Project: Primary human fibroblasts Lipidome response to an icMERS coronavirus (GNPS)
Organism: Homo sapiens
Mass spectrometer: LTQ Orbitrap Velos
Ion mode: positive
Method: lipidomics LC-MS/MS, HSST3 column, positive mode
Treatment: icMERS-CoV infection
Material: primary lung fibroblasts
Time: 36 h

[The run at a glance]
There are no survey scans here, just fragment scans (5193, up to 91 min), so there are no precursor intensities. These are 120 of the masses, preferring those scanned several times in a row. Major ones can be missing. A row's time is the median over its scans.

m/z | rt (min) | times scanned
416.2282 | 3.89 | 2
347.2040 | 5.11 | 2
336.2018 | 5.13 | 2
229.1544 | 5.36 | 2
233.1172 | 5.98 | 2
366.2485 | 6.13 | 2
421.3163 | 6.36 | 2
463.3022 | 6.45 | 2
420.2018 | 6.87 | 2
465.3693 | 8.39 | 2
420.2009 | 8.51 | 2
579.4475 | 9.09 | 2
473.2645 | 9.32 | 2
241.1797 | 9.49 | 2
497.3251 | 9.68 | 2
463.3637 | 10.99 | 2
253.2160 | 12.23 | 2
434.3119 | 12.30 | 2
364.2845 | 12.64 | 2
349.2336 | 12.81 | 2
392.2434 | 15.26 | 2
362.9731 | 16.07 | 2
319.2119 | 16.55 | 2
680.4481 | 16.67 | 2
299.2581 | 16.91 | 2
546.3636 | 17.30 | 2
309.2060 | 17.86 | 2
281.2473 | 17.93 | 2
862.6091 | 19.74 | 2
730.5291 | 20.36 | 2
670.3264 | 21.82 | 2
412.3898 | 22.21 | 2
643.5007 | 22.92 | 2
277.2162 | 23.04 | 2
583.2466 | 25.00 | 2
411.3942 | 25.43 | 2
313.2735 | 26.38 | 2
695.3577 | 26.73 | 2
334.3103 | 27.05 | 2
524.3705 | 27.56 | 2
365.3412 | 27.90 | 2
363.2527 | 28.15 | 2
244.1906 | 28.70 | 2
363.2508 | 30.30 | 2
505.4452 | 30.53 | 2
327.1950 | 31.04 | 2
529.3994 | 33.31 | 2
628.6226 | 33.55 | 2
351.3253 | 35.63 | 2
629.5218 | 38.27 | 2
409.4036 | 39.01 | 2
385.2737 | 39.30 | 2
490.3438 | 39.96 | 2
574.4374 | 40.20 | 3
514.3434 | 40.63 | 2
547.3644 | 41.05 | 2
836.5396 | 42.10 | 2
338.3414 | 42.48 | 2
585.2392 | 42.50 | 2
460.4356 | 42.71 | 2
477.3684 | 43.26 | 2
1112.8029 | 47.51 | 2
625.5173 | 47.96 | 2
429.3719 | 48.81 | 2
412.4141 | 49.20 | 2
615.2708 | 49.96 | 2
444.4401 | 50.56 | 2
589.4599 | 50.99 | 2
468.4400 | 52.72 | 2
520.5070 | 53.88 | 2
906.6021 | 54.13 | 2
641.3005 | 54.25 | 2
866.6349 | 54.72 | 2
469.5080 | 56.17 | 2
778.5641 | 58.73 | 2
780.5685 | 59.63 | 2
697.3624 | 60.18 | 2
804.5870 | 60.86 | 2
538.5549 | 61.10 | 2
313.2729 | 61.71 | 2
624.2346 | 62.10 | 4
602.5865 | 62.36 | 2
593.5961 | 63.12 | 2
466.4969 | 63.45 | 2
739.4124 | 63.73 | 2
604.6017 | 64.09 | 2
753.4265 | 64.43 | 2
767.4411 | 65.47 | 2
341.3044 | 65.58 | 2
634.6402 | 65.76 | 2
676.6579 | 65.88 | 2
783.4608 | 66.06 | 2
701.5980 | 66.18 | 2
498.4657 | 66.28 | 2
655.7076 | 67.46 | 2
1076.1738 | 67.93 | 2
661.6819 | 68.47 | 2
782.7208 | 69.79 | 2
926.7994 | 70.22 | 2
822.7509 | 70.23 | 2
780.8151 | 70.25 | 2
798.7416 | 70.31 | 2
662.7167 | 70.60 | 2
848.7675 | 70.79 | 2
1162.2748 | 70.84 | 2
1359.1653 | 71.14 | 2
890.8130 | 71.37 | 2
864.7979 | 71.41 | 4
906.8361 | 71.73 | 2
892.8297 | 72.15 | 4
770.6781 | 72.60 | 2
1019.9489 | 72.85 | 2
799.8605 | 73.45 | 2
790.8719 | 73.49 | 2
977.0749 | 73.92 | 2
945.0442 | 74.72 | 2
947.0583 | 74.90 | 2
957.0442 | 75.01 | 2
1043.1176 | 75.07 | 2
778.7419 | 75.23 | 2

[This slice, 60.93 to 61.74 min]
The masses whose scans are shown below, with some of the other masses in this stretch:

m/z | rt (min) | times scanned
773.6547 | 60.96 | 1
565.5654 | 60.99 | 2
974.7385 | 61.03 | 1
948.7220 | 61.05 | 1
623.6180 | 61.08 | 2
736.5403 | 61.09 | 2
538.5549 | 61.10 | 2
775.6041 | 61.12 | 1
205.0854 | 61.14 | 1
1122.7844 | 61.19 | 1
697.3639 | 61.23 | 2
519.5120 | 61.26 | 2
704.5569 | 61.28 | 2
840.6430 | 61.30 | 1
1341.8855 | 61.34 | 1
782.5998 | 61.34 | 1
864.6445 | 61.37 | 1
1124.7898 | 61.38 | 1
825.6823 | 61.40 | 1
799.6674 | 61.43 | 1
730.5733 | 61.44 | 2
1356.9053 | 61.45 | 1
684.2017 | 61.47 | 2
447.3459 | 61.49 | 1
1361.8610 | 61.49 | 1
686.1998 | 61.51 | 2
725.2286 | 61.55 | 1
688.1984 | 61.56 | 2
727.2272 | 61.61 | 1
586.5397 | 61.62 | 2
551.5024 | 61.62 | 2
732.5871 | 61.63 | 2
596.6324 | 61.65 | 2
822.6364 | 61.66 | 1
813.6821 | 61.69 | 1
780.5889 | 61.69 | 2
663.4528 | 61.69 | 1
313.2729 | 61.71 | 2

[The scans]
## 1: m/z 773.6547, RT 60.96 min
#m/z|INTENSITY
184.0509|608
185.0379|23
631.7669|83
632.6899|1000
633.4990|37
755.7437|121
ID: Ion formula probably C44H90N2O6P+. A better scan would help confirm this. (p = 0.70)

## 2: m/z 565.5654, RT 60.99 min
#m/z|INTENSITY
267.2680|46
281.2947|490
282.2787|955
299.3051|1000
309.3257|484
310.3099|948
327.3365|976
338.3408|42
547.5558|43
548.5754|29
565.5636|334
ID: Tentatively N-[2-(hexadecanoylamino)ethyl]octadecanamide, CCCCCCCCCCCCCCCCCC(=O)NCCNC(=O)CCCCCCCCCCCCCCC or a related isomer (C36H72N2O2, [M+H]+). (p = 0.52).
Fragment ions:
- 565.5636 = C36H73N2O2+ (precursor)
- 547.5558 = C36H71N2O+
- 338.3408 = C22H44NO+
- 327.3365 = C20H43N2O+
- 310.3099 = C20H40NO+
- 309.3257 = C20H41N2+
- 299.3051 = C18H39N2O+
- 282.2787 = C18H36NO+
- 281.2947 = C18H37N2+
- 267.2680 = C18H35O+
Ranked candidates for C36H72N2O2 [M+H]+:
- N-[2-(hexadecanoylamino)ethyl]octadecanamide, CCCCCCCCCCCCCCCCCC(=O)NCCNC(=O)CCCCCCCCCCCCCCC 0.42
- something else 0.58

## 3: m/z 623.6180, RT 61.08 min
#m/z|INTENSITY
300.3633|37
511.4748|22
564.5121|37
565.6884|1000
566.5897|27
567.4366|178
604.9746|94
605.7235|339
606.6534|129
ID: Likely inorganic or metal-containing ion. A better scan would help confirm this. (p = 0.78)

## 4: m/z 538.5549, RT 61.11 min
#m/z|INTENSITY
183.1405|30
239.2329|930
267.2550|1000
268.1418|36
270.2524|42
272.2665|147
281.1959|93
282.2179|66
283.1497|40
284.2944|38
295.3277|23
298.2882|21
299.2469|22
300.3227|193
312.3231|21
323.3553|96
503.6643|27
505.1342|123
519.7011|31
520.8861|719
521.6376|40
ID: Ion formula probably C35H72NO2+. Some main peaks are unassigned, so the spectrum may be mixed.

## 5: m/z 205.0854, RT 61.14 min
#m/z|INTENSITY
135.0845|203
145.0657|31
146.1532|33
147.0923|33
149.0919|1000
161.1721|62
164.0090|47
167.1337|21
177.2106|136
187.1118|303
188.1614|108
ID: Ion formula probably C12H13O3+. Some main peaks are unassigned, so the spectrum may be mixed.

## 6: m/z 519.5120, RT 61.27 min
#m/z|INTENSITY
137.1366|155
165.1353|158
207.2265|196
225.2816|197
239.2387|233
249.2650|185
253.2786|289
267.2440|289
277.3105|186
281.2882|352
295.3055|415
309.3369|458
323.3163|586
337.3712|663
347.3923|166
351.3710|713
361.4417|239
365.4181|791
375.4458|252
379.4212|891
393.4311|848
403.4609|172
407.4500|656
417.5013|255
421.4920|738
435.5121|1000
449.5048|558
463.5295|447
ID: Ion formula probably C35H67O2+. A better scan would help confirm this. Some main peaks are unassigned, so the spectrum may be mixed.

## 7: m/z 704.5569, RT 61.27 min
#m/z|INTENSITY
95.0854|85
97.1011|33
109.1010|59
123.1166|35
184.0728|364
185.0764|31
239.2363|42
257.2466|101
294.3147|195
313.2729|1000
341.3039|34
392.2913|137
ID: [M+H]+ of PE O-34:1, C39H78NO7P. (p = 0.99).
Fragment ions:
- 392.2913 = C20H43NO4P+
- 313.2729 = C19H37O3+
- 294.3147 = C20H40N+
- 257.2466 = C16H33O2+
- 239.2363 = C16H31O+
- 184.0728 = C5H15NO4P+
- 109.1010 = C8H13+
- 95.0854 = C7H11+

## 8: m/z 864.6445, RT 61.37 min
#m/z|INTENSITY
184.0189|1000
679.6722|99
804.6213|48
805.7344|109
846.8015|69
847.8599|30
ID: Ion formula probably C50H91NO8P+. A better scan would help confirm this. Some main peaks are unassigned, so the spectrum may be mixed.

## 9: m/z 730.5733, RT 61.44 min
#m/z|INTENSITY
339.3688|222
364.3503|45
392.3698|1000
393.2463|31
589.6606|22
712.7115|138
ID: Ion formula probably C41H81NO7P+. A better scan would help confirm this. Some main peaks are unassigned, so the spectrum may be mixed.

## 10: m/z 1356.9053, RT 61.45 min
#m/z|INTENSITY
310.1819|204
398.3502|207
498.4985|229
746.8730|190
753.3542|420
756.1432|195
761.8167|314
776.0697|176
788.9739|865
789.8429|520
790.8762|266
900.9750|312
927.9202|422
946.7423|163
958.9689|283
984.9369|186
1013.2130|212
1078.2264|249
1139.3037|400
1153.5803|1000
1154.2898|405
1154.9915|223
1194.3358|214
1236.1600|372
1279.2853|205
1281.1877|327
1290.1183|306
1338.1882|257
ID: Ion formula probably C68H130N3O23+. This ion alone may not settle the call. Some main peaks are unassigned, so the spectrum may be mixed.

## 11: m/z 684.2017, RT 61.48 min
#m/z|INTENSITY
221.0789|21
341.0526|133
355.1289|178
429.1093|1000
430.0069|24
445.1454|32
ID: Likely siloxane background ion. A better scan would help confirm this. (p = 0.93)

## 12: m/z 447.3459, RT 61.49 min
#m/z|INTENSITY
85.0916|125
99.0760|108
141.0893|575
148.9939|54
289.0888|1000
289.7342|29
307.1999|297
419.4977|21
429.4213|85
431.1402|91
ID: Ion formula probably C28H47O4+. Some main peaks are unassigned, so the spectrum may be mixed.

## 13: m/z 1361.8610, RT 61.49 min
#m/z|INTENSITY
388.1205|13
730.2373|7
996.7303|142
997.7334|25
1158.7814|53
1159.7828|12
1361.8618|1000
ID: Ion C68H126N2NaO23+, likely [M+Na]+ of C68H126N2O23; structure open. (p = 0.85).
Fragment ions:
- 1361.8618 = C68H126N2NaO23+ (precursor)
- 1158.7814 = C60H113NNaO18+
Ranked candidates for C68H126N2O23 [M+Na]+:
- Gb4Cer d18:1/24:0, CCCCCCCCCCCCCC=CC(O)C(COC1OC(CO)C(OC2OC(CO)C(OC3OC(CO)C(O)C(OC4OC(CO)C(O)C(O)C4NC(C)=O)C3O)C(O)C2O)C(O)C1O)NC(=O)CCCCCCCCCCCCCCCCCCCCCCC 0.12
- something else 0.88

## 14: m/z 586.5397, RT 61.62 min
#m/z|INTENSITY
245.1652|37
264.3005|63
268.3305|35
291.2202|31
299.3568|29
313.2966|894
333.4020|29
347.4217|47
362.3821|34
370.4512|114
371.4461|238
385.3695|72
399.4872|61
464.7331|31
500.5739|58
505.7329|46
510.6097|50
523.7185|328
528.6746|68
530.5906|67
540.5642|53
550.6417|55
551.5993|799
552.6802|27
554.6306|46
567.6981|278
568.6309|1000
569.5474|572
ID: Ion formula probably C35H72NO5+. A better scan would help confirm this.

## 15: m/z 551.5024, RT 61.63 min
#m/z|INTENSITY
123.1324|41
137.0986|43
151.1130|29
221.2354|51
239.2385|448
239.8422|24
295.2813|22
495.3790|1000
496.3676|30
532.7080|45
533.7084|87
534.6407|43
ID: Ion formula C35H67O4+; adduct and structure open. A better scan would help confirm this.

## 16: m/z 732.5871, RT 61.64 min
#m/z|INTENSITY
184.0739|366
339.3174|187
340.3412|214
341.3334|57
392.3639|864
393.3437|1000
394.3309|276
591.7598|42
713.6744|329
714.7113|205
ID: Ion formula C41H83NO7P+; adduct and structure open. A better scan would help confirm this. Some main peaks are unassigned, so the spectrum may be mixed.

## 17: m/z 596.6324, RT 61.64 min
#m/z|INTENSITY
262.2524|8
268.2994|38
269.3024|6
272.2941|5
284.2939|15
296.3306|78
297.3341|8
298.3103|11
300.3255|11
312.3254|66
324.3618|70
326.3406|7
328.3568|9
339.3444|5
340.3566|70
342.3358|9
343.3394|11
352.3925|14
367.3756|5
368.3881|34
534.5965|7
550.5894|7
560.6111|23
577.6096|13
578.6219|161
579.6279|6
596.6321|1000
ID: Ion C39H82NO2+, likely [M+H]+ of C39H81NO2; structure open. (p = 0.84).
Fragment ions:
- 596.6321 = C39H82NO2+ (precursor)
- 578.6219 = C39H80NO+
- 560.6111 = C39H78N+
- 550.5894 = C37H76NO+
- 534.5965 = C37H76N+
- 368.3881 = C24H50NO+
- 352.3925 = C24H50N+
- 342.3358 = C21H44NO2+
- 340.3566 = C22H46NO+
- 328.3568 = C21H46NO+
- 326.3406 = C21H44NO+
- 324.3618 = C22H46N+
- 312.3254 = C20H42NO+
- 300.3255 = C19H42NO+
- 298.3103 = C19H40NO+
- 296.3306 = C20H42N+
- 284.2939 = C18H38NO+
- 268.2994 = C18H38N+

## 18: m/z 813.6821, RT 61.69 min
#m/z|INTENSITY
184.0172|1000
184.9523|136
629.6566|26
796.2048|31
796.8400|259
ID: Ion formula probably C47H94N2O6P+. A better scan would help confirm this.

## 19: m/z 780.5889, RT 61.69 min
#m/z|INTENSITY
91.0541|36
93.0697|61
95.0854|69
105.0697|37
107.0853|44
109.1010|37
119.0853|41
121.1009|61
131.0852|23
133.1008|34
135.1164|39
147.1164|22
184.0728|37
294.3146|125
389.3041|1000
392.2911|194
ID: Ion formula C45H83NO7P+; adduct and structure open. (p = 1.00).
Fragment ions:
- 389.3041 = C25H41O3+
- 294.3146 = C20H40N+
- 121.1009 = C9H13+
- 119.0853 = C9H11+
- 107.0853 = C8H11+
- 95.0854 = C7H11+
- 93.0697 = C7H9+

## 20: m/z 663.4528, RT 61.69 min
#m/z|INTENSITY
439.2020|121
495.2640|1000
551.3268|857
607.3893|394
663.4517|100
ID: Likely Tris(2,4-di-tert-butylphenyl)phosphate, CC(C)(C)c1ccc(OP(=O)(Oc2ccc(C(C)(C)C)cc2C(C)(C)C)Oc2ccc(C(C)(C)C)cc2C(C)(C)C)c(C(C)(C)C)c1 or a close isomer (C42H63O4P, [M+H]+). (p = 0.75).
Fragment ions:
- 663.4517 = C42H64O4P+ (precursor)
- 607.3893 = C38H56O4P+
- 551.3268 = C34H48O4P+
- 495.2640 = C30H40O4P+
- 439.2020 = C26H32O4P+
Ranked candidates for C42H63O4P [M+H]+:
- Tris(2,4-di-tert-butylphenyl)phosphate, CC(C)(C)c1ccc(OP(=O)(Oc2ccc(C(C)(C)C)cc2C(C)(C)C)Oc2ccc(C(C)(C)C)cc2C(C)(C)C)c(C(C)(C)C)c1 0.40
- tris(3,5-ditert-butylphenyl) phosphate, CC(C)(C)c1cc(OP(=O)(Oc2cc(C(C)(C)C)cc(C(C)(C)C)c2)Oc2cc(C(C)(C)C)cc(C(C)(C)C)c2)cc(C(C)(C)C)c1 0.04
- something else 0.56

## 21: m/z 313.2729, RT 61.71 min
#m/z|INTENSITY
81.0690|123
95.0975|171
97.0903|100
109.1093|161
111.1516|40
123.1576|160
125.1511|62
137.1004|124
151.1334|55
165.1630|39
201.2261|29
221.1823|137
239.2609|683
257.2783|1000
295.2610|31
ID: Ion formula probably C19H37O3+.

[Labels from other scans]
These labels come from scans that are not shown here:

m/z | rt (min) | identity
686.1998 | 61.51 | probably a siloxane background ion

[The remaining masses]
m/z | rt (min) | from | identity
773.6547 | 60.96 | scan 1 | tentatively C44H90N2O6P+
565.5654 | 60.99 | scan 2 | tentatively N-[2-(hexadecanoylamino)ethyl]octadecanamide or an isomer, C36H72N2O2 [M+H]+, usually a lab contaminant
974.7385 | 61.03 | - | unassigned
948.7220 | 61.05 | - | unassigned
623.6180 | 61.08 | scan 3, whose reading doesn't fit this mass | unassigned
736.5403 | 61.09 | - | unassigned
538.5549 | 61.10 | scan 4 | tentatively C35H72NO2+ (the spectrum may be mixed)
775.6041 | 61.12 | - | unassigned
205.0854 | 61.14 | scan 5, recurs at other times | tentatively C12H13O3+ (the spectrum may be mixed) (perhaps background, or a peak's tail)
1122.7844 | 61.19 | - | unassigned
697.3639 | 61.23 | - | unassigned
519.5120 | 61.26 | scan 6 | tentatively C35H67O2+ (the spectrum may be mixed)
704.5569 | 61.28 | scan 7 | PE O-34:1, C39H78NO7P [M+H]+
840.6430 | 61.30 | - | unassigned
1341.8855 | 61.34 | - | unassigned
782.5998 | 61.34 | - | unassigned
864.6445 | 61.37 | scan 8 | tentatively C50H91NO8P+ (the spectrum may be mixed)
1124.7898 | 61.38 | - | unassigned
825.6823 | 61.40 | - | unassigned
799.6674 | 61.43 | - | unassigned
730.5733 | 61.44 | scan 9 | tentatively C41H81NO7P+ (the spectrum may be mixed)
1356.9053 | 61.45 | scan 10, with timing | probably [M+NH4]+ of the molecule that gives 1361.8610 (C68H126N2O23)
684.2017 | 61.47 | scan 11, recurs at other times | probably a siloxane background ion (perhaps background, or a peak's tail)
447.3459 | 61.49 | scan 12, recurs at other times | tentatively C28H47O4+ (the spectrum may be mixed) (perhaps background, or a peak's tail)
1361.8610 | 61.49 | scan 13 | probably C68H126N2O23 [M+Na]+
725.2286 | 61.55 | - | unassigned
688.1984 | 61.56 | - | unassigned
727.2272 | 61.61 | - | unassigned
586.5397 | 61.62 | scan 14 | tentatively C35H72NO5+
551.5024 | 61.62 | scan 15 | probably C35H67O4+
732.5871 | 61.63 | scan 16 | probably C41H83NO7P+ (the spectrum may be mixed)
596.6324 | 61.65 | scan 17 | probably C39H81NO2 [M+H]+
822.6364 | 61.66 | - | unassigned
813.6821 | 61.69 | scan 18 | tentatively C47H94N2O6P+
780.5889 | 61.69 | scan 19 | C45H83NO7P+
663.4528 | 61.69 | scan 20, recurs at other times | likely Tris(2,4-di-tert-butylphenyl)phosphate or an isomer, C42H63O4P [M+H]+, usually a lab contaminant (perhaps background, or a peak's tail)
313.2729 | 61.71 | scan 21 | tentatively C19H37O3+

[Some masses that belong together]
- At 61.49 min, 2 masses probably come from one molecule, C68H126N2O23: 1361.8610 [M+Na]+ and 1356.9053 [M+NH4]+.